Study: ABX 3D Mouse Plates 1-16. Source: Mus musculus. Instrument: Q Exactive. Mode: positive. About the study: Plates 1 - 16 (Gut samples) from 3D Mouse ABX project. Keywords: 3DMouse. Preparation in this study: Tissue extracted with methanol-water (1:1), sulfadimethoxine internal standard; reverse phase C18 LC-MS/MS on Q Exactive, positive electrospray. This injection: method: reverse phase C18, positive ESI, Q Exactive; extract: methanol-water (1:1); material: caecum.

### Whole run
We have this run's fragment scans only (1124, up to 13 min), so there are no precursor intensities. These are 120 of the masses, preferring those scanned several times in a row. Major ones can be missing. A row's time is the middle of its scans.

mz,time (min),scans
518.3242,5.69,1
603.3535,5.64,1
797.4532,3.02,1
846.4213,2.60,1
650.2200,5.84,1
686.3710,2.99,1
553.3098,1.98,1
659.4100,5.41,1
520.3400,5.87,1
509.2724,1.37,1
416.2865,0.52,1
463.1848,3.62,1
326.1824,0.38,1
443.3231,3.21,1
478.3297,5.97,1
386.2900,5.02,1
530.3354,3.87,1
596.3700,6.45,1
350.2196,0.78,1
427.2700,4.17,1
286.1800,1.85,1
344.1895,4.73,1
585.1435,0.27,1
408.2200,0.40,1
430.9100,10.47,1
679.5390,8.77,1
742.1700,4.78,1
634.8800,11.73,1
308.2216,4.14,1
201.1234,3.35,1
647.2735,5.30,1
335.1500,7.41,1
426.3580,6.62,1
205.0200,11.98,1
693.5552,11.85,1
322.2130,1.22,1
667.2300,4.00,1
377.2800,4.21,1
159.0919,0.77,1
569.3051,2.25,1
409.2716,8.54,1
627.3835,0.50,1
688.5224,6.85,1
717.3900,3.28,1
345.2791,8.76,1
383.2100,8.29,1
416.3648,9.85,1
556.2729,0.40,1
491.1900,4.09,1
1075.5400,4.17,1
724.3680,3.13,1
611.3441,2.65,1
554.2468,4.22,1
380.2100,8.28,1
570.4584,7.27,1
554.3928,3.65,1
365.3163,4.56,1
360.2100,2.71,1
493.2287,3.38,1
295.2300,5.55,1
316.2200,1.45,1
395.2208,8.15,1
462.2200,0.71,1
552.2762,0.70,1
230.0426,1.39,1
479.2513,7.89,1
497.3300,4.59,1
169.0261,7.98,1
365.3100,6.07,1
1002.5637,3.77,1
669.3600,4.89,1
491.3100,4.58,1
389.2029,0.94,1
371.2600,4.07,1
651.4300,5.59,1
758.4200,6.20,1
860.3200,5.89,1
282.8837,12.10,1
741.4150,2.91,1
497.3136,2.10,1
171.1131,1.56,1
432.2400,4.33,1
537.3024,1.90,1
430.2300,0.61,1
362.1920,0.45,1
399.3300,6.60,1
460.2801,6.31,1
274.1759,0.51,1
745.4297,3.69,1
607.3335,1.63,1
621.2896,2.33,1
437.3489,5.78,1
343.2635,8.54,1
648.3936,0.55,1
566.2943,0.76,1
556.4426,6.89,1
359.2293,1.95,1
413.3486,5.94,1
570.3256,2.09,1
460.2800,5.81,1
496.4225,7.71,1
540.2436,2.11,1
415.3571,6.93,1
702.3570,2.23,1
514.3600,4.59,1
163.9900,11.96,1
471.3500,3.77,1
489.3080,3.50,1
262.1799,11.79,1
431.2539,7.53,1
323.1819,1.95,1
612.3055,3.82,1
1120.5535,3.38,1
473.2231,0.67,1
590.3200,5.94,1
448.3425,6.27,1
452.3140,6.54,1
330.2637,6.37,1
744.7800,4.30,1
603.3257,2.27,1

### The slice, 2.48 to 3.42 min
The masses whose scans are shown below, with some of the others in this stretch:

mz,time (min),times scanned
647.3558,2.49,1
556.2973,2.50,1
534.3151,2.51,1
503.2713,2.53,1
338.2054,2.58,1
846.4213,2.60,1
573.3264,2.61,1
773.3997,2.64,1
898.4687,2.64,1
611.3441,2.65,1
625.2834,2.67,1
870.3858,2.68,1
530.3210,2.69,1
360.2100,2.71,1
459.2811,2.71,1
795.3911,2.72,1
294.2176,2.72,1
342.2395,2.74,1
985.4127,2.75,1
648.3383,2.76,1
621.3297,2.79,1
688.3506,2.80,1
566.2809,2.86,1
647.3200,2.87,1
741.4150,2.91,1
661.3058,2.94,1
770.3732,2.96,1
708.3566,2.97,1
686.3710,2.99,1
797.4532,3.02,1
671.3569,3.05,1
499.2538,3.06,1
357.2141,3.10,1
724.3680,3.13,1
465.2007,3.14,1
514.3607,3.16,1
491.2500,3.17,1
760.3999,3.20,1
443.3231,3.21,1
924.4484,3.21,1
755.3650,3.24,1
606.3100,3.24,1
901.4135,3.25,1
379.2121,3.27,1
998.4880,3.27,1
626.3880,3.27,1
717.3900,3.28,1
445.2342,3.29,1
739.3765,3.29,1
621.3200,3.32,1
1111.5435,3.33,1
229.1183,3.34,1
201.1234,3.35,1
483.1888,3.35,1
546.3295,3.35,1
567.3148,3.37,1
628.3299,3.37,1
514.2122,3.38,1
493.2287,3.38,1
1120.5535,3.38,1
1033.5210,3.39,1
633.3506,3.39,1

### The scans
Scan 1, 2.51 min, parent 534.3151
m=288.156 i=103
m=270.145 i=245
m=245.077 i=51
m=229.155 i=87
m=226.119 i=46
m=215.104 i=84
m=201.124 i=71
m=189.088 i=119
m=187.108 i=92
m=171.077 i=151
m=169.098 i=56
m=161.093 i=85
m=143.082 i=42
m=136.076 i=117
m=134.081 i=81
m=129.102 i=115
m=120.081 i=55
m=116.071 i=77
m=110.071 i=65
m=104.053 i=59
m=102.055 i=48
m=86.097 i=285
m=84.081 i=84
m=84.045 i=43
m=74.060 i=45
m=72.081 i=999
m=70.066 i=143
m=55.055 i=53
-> Fragments with one fitting formula: 171.077 C7H11N2O3+, 161.093 C6H13N2O3+, 136.076 C8H10NO+, 134.081 C5H12NO3+, 120.081 C8H10N+, 116.071 C5H10NO2+, 110.071 C5H8N3+, 86.097 C5H12N+, 84.081 C5H10N+, 72.081 C4H10N+, 70.066 C4H8N+, 55.055 C4H7+. Commonly read as 86.097 (leucine or isoleucine immonium), though other structures fit.

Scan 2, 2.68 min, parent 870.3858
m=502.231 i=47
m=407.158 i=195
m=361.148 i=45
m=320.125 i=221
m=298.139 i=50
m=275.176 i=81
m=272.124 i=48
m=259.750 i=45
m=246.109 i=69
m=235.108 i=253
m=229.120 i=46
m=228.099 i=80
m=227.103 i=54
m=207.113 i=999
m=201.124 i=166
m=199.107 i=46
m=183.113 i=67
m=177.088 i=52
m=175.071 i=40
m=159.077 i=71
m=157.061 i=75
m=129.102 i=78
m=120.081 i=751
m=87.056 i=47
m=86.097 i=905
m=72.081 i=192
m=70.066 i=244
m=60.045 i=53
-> Fragments with one fitting formula: 159.077 C6H11N2O3+, 157.061 C6H9N2O3+, 120.081 C8H10N+, 86.097 C5H12N+, 72.081 C4H10N+, 70.066 C4H8N+, 60.045 C2H6NO+. Commonly read as 120.081 (phenylalanine immonium), 86.097 (leucine or isoleucine immonium), 70.066 (proline immonium), though other structures fit.

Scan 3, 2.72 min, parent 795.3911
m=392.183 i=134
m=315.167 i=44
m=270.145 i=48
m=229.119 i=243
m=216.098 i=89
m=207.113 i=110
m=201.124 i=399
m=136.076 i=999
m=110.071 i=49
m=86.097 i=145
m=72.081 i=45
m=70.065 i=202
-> Fragments with one fitting formula: 136.076 C8H10NO+, 86.097 C5H12N+, 70.065 C4H8N+. Commonly read as 136.076 (tyrosine immonium), 70.065 (proline immonium), though other structures fit.

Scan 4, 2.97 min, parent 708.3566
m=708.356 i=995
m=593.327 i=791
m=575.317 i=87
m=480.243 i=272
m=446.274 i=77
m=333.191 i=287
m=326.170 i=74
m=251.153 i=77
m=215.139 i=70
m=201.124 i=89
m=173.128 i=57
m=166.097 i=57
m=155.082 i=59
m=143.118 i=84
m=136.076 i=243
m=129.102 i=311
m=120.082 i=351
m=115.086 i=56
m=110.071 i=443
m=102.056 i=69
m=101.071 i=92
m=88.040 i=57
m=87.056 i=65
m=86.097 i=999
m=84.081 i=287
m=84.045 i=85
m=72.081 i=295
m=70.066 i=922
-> Tentative composition C32H50N7O11+. Another ion of the same compound would help confirm this.
Assigned peaks:
  m/z 70.066 C4H8N+
  m/z 72.081 C4H10N+
  m/z 84.045 C4H6NO+
  m/z 84.081 C5H10N+
  m/z 86.097 C5H12N+
  m/z 87.056 C3H7N2O+
  m/z 88.040 C3H6NO2+
  m/z 101.071 C4H9N2O+
  m/z 102.056 C4H8NO2+
  m/z 110.071 C5H8N3+
  m/z 115.086 C5H11N2O+
  m/z 120.082 C8H10N+
  m/z 136.076 C8H10NO+
  m/z 143.118 C7H15N2O+
  m/z 155.082 C7H11N2O2+
  m/z 166.097 C8H12N3O+
  m/z 173.128 C8H17N2O2+
  m/z 201.124 C9H17N2O3+
  m/z 215.139 C10H19N2O3+
  m/z 333.191 C16H29O7+
  m/z 575.317 C27H47N2O11+ loss of C5H3N5
  m/z 708.356 C32H50N7O11+ (precursor)

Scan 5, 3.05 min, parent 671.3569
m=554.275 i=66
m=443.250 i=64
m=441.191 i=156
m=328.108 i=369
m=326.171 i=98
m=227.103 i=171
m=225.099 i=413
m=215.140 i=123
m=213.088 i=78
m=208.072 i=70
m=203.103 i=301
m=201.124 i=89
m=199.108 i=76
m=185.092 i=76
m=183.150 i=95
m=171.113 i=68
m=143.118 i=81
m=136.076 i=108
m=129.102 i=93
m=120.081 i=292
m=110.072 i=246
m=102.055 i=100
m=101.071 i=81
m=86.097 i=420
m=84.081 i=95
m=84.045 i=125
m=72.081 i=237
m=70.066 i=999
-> Fragments with one fitting formula: 171.113 C8H15N2O2+, 143.118 C7H15N2O+, 136.076 C8H10NO+, 120.081 C8H10N+, 110.072 C5H8N3+, 102.055 C4H8NO2+, 101.071 C4H9N2O+, 86.097 C5H12N+, 84.081 C5H10N+, 84.045 C4H6NO+, 72.081 C4H10N+, 70.066 C4H8N+. Commonly read as 120.081 (phenylalanine immonium), 110.072 (histidine immonium), 86.097 (leucine or isoleucine immonium), though other structures fit.

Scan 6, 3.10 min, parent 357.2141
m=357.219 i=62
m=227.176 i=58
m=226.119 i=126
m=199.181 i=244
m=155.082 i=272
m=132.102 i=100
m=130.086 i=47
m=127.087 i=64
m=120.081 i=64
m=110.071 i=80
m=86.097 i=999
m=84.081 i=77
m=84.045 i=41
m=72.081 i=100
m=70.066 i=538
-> Ion C16H29N4O5+, likely [M+H]+ of C16H28N4O5; structure open.
Assigned peaks:
  m/z 70.066 C4H8N+
  m/z 72.081 C4H10N+
  m/z 84.045 C4H6NO+
  m/z 84.081 C5H10N+
  m/z 86.097 C5H12N+
  m/z 110.071 C5H8N3+
  m/z 120.081 C8H10N+
  m/z 127.087 C6H11N2O+
  m/z 130.086 C6H12NO2+
  m/z 132.102 C6H14NO2+
  m/z 155.082 C7H11N2O2+
  m/z 199.181 C11H23N2O+ loss of C5H6N2O4
  m/z 226.119 C10H16N3O3+ loss of C6H13NO2
  m/z 227.176 C12H23N2O2+ loss of C4H6N2O3

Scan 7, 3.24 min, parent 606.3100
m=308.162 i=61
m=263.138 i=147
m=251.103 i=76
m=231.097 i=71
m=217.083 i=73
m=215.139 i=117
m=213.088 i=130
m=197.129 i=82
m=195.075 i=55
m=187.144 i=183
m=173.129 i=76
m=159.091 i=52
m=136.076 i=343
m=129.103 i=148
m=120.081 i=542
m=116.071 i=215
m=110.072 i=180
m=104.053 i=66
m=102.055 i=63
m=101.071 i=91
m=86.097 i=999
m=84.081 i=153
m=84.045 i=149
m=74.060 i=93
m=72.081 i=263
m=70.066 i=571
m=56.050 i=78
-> Tentative composition C29H44N5O9+.
Assigned peaks:
  m/z 56.050 C3H6N+
  m/z 70.066 C4H8N+
  m/z 72.081 C4H10N+
  m/z 74.060 C3H8NO+
  m/z 84.045 C4H6NO+
  m/z 84.081 C5H10N+
  m/z 86.097 C5H12N+
  m/z 101.071 C4H9N2O+
  m/z 102.055 C4H8NO2+
  m/z 110.072 C5H8N3+
  m/z 116.071 C5H10NO2+
  m/z 120.081 C8H10N+
  m/z 136.076 C8H10NO+
  m/z 159.091 C10H11N2+
  m/z 173.129 C8H17N2O2+
  m/z 187.144 C9H19N2O2+
  m/z 197.129 C10H17N2O2+
  m/z 213.088 C9H13N2O4+
  m/z 215.139 C10H19N2O3+
  m/z 217.083 C8H13N2O5+
  m/z 231.097 C9H15N2O5+
  m/z 251.103 C12H15N2O4+
  m/z 308.162 C15H22N3O4+

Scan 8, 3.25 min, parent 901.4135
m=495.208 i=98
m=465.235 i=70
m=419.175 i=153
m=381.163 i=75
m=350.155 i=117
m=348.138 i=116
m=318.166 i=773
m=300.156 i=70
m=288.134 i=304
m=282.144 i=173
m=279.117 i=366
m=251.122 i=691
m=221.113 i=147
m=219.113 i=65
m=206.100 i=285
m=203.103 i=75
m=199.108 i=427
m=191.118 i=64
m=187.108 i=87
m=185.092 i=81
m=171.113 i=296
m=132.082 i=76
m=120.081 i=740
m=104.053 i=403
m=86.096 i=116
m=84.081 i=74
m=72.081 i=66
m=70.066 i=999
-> Tentative composition C42H61N8O12S+.
Assigned peaks:
  m/z 70.066 C4H8N+
  m/z 72.081 C4H10N+
  m/z 84.081 C5H10N+
  m/z 86.096 C5H12N+
  m/z 104.053 C4H10NS+
  m/z 120.081 C8H10N+
  m/z 132.082 C9H10N+
  m/z 171.113 C8H15N2O2+
  m/z 185.092 C8H13N2O3+
  m/z 187.108 C8H15N2O3+
  m/z 191.118 C11H15N2O+
  m/z 203.103 C8H15N2O4+
  m/z 221.113 C8H17N2O5+
  m/z 318.166 C13H24N3O6+
Structure candidates for C42H60N8O12S [M+H]+, most likely first:
  0.12 CSCCC(N)C(=O)NC(Cc1ccccc1)C(=O)NC(C)C(=O)NC(CO)C(=O)NC(Cc1ccccc1)C(=O)N1CCCC1C(=O)NC(C(=O)NC(C(=O)O)C(C)O)C(C)O (in silico)
  0.88 something else

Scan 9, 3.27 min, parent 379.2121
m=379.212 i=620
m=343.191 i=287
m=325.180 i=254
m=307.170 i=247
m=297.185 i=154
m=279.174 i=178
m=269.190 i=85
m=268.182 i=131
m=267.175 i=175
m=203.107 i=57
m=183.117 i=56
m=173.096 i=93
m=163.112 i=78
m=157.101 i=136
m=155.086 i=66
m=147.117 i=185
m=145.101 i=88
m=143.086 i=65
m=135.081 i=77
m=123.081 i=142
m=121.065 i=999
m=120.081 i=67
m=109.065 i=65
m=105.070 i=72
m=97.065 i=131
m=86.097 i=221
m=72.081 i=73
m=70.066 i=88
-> Mass differences fit 2 H2O to 343.191, 3 H2O to 325.180. Fragments with one fitting formula: 163.112 C11H15O+, 157.101 C12H13+, 155.086 C12H11+, 147.117 C11H15+, 145.101 C11H13+, 143.086 C11H11+, 135.081 C9H11O+, 123.081 C8H11O+, 121.065 C8H9O+, 120.081 C8H10N+, 109.065 C7H9O+, 105.070 C8H9+, 97.065 C6H9O+, 86.097 C5H12N+, 72.081 C4H10N+, 70.066 C4H8N+. Commonly read as 86.097 (leucine or isoleucine immonium), though other structures fit. Ranked ion formulas (unconfirmed): C22H27N4O2+, score 0.32.

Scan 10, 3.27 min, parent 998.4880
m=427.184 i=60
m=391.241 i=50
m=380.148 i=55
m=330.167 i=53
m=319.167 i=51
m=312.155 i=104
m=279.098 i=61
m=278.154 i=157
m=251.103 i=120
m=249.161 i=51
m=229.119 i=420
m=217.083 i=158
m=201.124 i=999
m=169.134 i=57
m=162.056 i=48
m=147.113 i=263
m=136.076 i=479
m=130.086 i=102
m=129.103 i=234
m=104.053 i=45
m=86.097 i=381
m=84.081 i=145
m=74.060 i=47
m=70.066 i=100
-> Tentative composition C44H72N9O15S+.
Assigned peaks:
  m/z 70.066 C4H8N+
  m/z 74.060 C3H8NO+
  m/z 84.081 C5H10N+
  m/z 86.097 C5H12N+
  m/z 104.053 C4H10NS+
  m/z 130.086 C6H12NO2+
  m/z 136.076 C8H10NO+
  m/z 147.113 C6H15N2O2+
  m/z 169.134 C9H17N2O+
  m/z 201.124 C9H17N2O3+
  m/z 251.103 C12H15N2O4+

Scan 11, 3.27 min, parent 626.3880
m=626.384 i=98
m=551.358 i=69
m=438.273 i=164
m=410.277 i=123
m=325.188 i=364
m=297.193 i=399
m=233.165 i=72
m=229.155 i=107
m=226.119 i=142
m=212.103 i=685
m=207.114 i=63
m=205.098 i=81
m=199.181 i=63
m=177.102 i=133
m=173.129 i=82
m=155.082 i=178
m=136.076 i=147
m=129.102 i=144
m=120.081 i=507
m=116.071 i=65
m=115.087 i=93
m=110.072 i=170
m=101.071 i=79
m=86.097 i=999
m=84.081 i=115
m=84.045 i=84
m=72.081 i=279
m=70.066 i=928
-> [M+H]+ of C29H51N7O8; a weak lead is CCC(C)C(NC(=O)CNC(=O)C(CC(C)C)NC(=O)C1CCCN1)C(=O)NC(C(=O)NCC(=O)NCC(=O)O)C(C)CC or something close to it.
Assigned peaks:
  m/z 70.066 C4H8N+
  m/z 72.081 C4H10N+
  m/z 84.045 C4H6NO+
  m/z 84.081 C5H10N+
  m/z 86.097 C5H12N+
  m/z 101.071 C4H9N2O+
  m/z 110.072 C5H8N3+
  m/z 115.087 C5H11N2O+
  m/z 116.071 C5H10NO2+
  m/z 120.081 C8H10N+
  m/z 136.076 C8H10NO+
  m/z 155.082 C7H11N2O2+
  m/z 173.129 C8H17N2O2+
  m/z 177.102 C10H13N2O+
  m/z 199.181 C11H23N2O+
  m/z 205.098 C11H13N2O2+
  m/z 207.114 C11H15N2O2+
  m/z 212.103 C9H14N3O3+
  m/z 226.119 C10H16N3O3+
  m/z 229.155 C11H21N2O3+
  m/z 233.165 C14H21N2O+
  m/z 626.384 C29H52N7O8+ (precursor)

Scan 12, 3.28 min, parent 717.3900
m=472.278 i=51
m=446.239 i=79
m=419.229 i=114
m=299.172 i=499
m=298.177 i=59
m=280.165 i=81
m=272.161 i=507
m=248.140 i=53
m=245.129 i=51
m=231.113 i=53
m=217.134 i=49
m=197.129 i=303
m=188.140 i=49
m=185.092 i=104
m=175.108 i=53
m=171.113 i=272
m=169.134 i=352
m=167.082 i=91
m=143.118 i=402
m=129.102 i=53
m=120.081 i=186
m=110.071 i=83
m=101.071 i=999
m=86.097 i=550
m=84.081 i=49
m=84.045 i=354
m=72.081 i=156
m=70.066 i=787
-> Ion C34H53N8O9+, likely [M+H]+ of C34H52N8O9; structure open.
Assigned peaks:
  m/z 70.066 C4H8N+
  m/z 72.081 C4H10N+
  m/z 84.045 C4H6NO+
  m/z 84.081 C5H10N+
  m/z 86.097 C5H12N+
  m/z 101.071 C4H9N2O+
  m/z 110.071 C5H8N3+
  m/z 120.081 C8H10N+
  m/z 143.118 C7H15N2O+
  m/z 167.082 C8H11N2O2+
  m/z 169.134 C9H17N2O+
  m/z 171.113 C8H15N2O2+
  m/z 175.108 C7H15N2O3+
  m/z 185.092 C8H13N2O3+
  m/z 188.140 C8H18N3O2+
  m/z 197.129 C10H17N2O2+
  m/z 217.134 C13H17N2O+
  m/z 231.113 C13H15N2O2+
  m/z 245.129 C14H17N2O2+
  m/z 248.140 C13H18N3O2+
  m/z 272.161 C12H22N3O4+
  m/z 472.278 C21H38N5O7+

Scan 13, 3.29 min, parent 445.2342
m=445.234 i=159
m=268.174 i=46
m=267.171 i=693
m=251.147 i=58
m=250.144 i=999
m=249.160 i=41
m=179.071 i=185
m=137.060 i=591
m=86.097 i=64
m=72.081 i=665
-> [M+H]+ of C24H32N2O6; best candidate, uncertain: JBIR-94, COc1cc(CCC(=O)NCCCCNC(=O)CCc2ccc(O)c(OC)c2)ccc1O. Class: Phenols.
Assigned peaks:
  m/z 72.081 C4H10N+
  m/z 86.097 C5H12N+
  m/z 137.060 C8H9O2+
  m/z 179.071 C10H11O3+
  m/z 249.160 C14H21N2O2+ loss of C10H12O4
  m/z 250.144 C14H20NO3+ loss of C10H13NO3
  m/z 267.171 C14H23N2O3+ loss of C10H10O3
  m/z 445.234 C24H33N2O6+ (precursor)
Structure candidates for C24H32N2O6 [M+H]+, most likely first:
  0.70 JBIR-94, COc1cc(CCC(=O)NCCCCNC(=O)CCc2ccc(O)c(OC)c2)ccc1O
  0.30 something else

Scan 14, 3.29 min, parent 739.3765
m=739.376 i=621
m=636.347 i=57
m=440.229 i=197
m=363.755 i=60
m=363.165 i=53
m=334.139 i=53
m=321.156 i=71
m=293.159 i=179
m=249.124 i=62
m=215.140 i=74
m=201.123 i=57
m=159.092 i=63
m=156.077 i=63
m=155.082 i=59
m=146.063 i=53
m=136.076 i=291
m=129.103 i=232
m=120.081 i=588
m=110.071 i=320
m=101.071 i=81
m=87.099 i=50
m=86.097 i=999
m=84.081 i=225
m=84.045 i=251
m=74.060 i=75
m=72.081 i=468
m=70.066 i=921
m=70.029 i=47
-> Tentative composition C34H52N8NaO9+. Another ion of the same compound would help confirm this.
Assigned peaks:
  m/z 70.029 C3H4NO+
  m/z 70.066 C4H8N+
  m/z 72.081 C4H10N+
  m/z 74.060 C3H8NO+
  m/z 84.045 C4H6NO+
  m/z 84.081 C5H10N+
  m/z 86.097 C5H12N+
  m/z 101.071 C4H9N2O+
  m/z 110.071 C5H8N3+
  m/z 120.081 C8H10N+
  m/z 136.076 C8H10NO+
  m/z 155.082 C7H11N2O2+
  m/z 156.077 C6H10N3O2+
  m/z 159.092 C10H11N2+
  m/z 201.123 C9H17N2O3+
  m/z 215.140 C10H19N2O3+
  m/z 739.376 C34H52N8NaO9+ (precursor)

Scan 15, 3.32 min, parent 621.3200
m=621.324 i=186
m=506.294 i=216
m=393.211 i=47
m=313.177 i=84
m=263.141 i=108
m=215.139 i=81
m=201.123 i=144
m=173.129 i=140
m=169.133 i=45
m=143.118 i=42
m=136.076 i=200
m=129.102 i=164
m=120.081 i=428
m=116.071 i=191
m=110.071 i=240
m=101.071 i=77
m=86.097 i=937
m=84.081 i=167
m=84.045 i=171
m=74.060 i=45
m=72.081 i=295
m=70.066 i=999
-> Fragments with one fitting formula: 136.076 C8H10NO+, 120.081 C8H10N+, 116.071 C5H10NO2+, 110.071 C5H8N3+, 101.071 C4H9N2O+, 86.097 C5H12N+, 84.081 C5H10N+, 84.045 C4H6NO+, 72.081 C4H10N+, 70.066 C4H8N+. Commonly read as 136.076 (tyrosine immonium), 120.081 (phenylalanine immonium), 110.071 (histidine immonium), though other structures fit.

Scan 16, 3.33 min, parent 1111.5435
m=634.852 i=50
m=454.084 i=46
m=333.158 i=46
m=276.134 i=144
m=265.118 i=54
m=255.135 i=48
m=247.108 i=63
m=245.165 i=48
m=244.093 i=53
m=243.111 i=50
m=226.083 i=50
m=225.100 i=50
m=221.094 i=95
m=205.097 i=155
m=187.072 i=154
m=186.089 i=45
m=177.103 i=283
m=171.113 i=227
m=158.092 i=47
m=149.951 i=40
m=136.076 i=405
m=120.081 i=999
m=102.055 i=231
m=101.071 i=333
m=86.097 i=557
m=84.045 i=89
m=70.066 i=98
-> Fragments with one fitting formula: 171.113 C8H15N2O2+, 136.076 C8H10NO+, 120.081 C8H10N+, 102.055 C4H8NO2+, 101.071 C4H9N2O+, 86.097 C5H12N+, 84.045 C4H6NO+, 70.066 C4H8N+. Commonly read as 136.076 (tyrosine immonium), 120.081 (phenylalanine immonium), 86.097 (leucine or isoleucine immonium), though other structures fit.

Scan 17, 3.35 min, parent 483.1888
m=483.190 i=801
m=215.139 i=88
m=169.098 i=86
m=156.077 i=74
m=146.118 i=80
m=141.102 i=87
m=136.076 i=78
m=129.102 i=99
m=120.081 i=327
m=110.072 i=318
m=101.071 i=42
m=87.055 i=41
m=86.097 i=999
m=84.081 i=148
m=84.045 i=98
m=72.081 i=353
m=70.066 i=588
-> Appears at about the same time as scan 13, and the two masses fit one molecule, C24H32N2O6, as [M+H]+ there and [M+K]+ here. Going by this scan only: Fragments with one fitting formula: 169.098 C8H13N2O2+, 156.077 C6H10N3O2+, 146.118 C7H16NO2+, 120.081 C8H10N+, 110.072 C5H8N3+, 86.097 C5H12N+, 84.081 C5H10N+, 84.045 C4H6NO+, 72.081 C4H10N+, 70.066 C4H8N+. Commonly read as 120.081 (phenylalanine immonium), 110.072 (histidine immonium), 86.097 (leucine or isoleucine immonium), though other structures fit.

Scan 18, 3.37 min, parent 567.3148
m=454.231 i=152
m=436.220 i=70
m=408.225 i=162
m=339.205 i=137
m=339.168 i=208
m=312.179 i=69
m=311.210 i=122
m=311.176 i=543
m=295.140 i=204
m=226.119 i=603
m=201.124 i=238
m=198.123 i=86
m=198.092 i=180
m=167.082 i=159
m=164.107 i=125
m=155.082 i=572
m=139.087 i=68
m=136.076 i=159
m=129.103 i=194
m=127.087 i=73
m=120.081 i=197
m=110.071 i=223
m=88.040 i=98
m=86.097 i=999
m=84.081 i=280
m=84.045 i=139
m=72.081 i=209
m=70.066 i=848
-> Tentative composition C29H44N4NaO6+. Another ion of the same compound would help confirm this.
Assigned peaks:
  m/z 70.066 C4H8N+
  m/z 72.081 C4H10N+
  m/z 84.045 C4H6NO+
  m/z 84.081 C5H10N+
  m/z 86.097 C5H12N+
  m/z 88.040 C3H6NO2+
  m/z 110.071 C5H8N3+
  m/z 120.081 C8H10N+
  m/z 127.087 C6H11N2O+
  m/z 136.076 C8H10NO+
  m/z 139.087 C7H11N2O+
  m/z 155.082 C7H11N2O2+
  m/z 164.107 C10H14NO+
  m/z 167.082 C8H11N2O2+
  m/z 198.092 C13H12NO+
  m/z 201.124 C9H17N2O3+
  m/z 226.119 C10H16N3O3+
  m/z 295.140 C13H19N4O4+
  m/z 311.176 C19H23N2O2+
  m/z 339.168 C18H24N2NaO3+
  m/z 339.205 C19H28N2NaO2+
  m/z 408.225 C22H31N3NaO3+ loss of C7H13NO3
  m/z 436.220 C23H31N3NaO4+ loss of C6H13NO2
  m/z 454.231 C23H33N3NaO5+ loss of C6H11NO

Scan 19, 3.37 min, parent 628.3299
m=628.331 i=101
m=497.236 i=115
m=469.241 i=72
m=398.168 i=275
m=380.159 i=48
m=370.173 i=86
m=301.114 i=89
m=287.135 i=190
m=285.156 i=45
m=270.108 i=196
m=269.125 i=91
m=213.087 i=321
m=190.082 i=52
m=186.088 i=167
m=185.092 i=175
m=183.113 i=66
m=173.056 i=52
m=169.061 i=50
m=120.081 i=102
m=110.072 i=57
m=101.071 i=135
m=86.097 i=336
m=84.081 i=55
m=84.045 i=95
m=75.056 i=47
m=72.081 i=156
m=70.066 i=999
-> Ion C27H46N7O10+, likely [M+H]+ of C27H45N7O10; structure open. A better scan would help confirm this.
Assigned peaks:
  m/z 70.066 C4H8N+
  m/z 72.081 C4H10N+
  m/z 75.056 C2H7N2O+
  m/z 84.045 C4H6NO+
  m/z 84.081 C5H10N+
  m/z 86.097 C5H12N+
  m/z 101.071 C4H9N2O+
  m/z 110.072 C5H8N3+
  m/z 120.081 C8H10N+
  m/z 169.061 C7H9N2O3+
  m/z 173.056 C6H9N2O4+
  m/z 183.113 C9H15N2O2+
  m/z 185.092 C8H13N2O3+
  m/z 186.088 C7H12N3O3+
  m/z 190.082 C6H12N3O4+
  m/z 213.087 C9H13N2O4+
  m/z 270.108 C11H16N3O5+
  m/z 398.168 C16H24N5O7+
  m/z 469.241 C20H33N6O7+ loss of C7H13NO3
  m/z 497.236 C21H33N6O8+ loss of C6H13NO2
  m/z 628.331 C27H46N7O10+ (precursor)

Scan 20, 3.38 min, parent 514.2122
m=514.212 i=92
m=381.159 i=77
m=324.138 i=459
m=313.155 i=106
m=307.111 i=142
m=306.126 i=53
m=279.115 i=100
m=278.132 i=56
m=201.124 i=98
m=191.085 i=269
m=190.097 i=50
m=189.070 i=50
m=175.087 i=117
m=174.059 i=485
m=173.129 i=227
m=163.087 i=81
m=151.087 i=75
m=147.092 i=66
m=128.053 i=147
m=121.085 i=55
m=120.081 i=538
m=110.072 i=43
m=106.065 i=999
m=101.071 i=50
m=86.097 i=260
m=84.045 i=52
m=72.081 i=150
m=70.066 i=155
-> Ion C25H32N5O5S+, likely [M+H]+ of C25H31N5O5S; structure open.
Assigned peaks:
  m/z 70.066 C4H8N+
  m/z 72.081 C4H10N+
  m/z 84.045 C4H6NO+
  m/z 86.097 C5H12N+
  m/z 101.071 C4H9N2O+
  m/z 106.065 C7H8N+
  m/z 110.072 C5H8N3+
  m/z 120.081 C8H10N+
  m/z 128.053 C6H10NS+
  m/z 147.092 C9H11N2+
  m/z 151.087 C8H11N2O+
  m/z 163.087 C9H11N2O+
  m/z 173.129 C8H17N2O2+
  m/z 174.059 C7H12NO2S+
  m/z 175.087 C10H11N2O+
  m/z 190.097 C10H12N3O+
  m/z 191.085 C7H15N2O2S+
  m/z 201.124 C9H17N2O3+
  m/z 278.132 C14H20N3OS+
  m/z 307.111 C15H19N2O3S+
  m/z 381.159 C17H25N4O4S+ loss of C8H7NO
  m/z 514.212 C25H32N5O5S+ (precursor)

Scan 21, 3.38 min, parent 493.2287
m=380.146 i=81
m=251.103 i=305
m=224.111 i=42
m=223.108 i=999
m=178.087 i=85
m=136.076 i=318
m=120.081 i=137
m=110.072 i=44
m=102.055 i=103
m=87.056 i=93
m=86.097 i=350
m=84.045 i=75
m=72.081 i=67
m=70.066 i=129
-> Fragments with one fitting formula: 136.076 C8H10NO+, 120.081 C8H10N+, 102.055 C4H8NO2+, 87.056 C3H7N2O+, 86.097 C5H12N+, 84.045 C4H6NO+, 72.081 C4H10N+, 70.066 C4H8N+. Commonly read as 136.076 (tyrosine immonium), 86.097 (leucine or isoleucine immonium), though other structures fit.

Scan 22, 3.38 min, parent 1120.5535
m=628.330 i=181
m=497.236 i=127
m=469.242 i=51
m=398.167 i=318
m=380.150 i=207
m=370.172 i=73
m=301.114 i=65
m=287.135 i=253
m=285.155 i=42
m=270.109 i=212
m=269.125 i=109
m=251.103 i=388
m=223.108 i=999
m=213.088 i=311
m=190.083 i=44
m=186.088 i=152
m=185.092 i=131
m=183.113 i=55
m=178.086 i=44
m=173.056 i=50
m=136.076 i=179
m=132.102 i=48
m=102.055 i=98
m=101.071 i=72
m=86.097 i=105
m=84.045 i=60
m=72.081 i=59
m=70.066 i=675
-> Fragments with one fitting formula: 173.056 C6H9N2O4+, 136.076 C8H10NO+, 102.055 C4H8NO2+, 101.071 C4H9N2O+, 86.097 C5H12N+, 84.045 C4H6NO+, 72.081 C4H10N+, 70.066 C4H8N+. Commonly read as 136.076 (tyrosine immonium), 70.066 (proline immonium), though other structures fit.

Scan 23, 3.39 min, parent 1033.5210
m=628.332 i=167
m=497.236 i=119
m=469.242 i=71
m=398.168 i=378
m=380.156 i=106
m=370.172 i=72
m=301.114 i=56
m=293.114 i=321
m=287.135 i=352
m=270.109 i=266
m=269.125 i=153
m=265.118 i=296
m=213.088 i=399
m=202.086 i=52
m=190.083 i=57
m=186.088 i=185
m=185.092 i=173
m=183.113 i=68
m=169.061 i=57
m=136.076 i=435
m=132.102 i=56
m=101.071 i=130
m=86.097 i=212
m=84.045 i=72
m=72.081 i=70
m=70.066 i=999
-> Ion C47H73N10O16+, likely [M+H]+ of C47H72N10O16; structure open.
Assigned peaks:
  m/z 70.066 C4H8N+
  m/z 72.081 C4H10N+
  m/z 84.045 C4H6NO+
  m/z 86.097 C5H12N+
  m/z 101.071 C4H9N2O+
  m/z 132.102 C6H14NO2+
  m/z 136.076 C8H10NO+
  m/z 169.061 C7H9N2O3+
  m/z 183.113 C9H15N2O2+
  m/z 185.092 C8H13N2O3+
  m/z 186.088 C7H12N3O3+
  m/z 190.083 C6H12N3O4+
  m/z 202.086 C12H12NO2+
  m/z 213.088 C9H13N2O4+
  m/z 265.118 C13H17N2O4+
  m/z 269.125 C11H17N4O4+
  m/z 293.114 C14H17N2O5+

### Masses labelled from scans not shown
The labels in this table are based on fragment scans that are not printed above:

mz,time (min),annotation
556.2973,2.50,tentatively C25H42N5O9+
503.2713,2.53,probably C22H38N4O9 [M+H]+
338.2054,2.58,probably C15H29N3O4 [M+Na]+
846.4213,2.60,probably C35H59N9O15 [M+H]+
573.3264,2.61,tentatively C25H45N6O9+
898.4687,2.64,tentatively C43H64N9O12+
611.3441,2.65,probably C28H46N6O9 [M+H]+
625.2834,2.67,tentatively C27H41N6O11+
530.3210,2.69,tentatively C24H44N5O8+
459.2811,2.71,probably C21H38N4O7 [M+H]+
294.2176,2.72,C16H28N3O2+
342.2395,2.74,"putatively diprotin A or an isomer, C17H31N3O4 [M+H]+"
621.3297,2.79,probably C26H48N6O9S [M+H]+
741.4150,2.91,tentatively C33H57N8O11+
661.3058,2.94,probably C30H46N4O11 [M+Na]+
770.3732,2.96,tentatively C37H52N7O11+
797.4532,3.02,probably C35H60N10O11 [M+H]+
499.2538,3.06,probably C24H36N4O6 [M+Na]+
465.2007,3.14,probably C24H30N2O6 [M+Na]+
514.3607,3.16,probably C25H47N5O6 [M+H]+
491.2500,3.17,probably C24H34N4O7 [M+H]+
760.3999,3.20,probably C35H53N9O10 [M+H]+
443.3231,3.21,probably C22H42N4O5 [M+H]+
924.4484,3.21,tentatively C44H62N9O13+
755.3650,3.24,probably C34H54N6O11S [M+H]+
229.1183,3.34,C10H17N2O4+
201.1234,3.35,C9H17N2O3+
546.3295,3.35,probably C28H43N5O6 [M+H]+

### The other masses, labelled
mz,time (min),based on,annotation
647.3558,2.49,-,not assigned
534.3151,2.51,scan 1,not assigned
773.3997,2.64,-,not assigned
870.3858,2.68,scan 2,not assigned
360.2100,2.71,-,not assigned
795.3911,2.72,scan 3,not assigned
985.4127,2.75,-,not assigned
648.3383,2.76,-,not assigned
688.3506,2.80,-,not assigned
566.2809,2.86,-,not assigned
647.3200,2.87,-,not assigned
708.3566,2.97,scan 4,tentatively C32H50N7O11+
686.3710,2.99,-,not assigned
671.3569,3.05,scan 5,not assigned
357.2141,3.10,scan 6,probably C16H28N4O5 [M+H]+
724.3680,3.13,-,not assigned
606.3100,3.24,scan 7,tentatively C29H44N5O9+
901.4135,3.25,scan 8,tentatively C42H61N8O12S+
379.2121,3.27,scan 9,not assigned
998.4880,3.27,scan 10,tentatively C44H72N9O15S+
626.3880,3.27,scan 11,"tentatively CCC(C)C(NC(=O)CNC(=O)C(CC(C)C)NC(=O)C1CCCN1)C(=O)NC(C(=O)NCC(=O)NCC(=O)O)C(C)CC or an isomer, C29H51N7O8 [M+H]+"
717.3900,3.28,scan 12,probably C34H52N8O9 [M+H]+
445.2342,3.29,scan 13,"tentatively JBIR-94, C24H32N2O6 [M+H]+"
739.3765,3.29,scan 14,tentatively C34H52N8NaO9+
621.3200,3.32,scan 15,not assigned
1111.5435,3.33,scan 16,not assigned
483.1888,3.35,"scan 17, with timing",probably [M+K]+ of the molecule that gives 445.2342 (tentatively JBIR-94)
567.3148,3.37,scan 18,tentatively C29H44N4NaO6+
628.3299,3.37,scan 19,probably C27H45N7O10 [M+H]+
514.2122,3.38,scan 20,probably C25H31N5O5S [M+H]+
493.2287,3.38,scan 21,not assigned
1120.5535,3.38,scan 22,not assigned
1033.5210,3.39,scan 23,probably C47H72N10O16 [M+H]+
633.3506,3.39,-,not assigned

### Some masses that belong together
- At 3.29 min, 2 masses probably come from one molecule, tentatively JBIR-94 (C24H32N2O6): 445.2342 [M+H]+ and 483.1888 [M+K]+.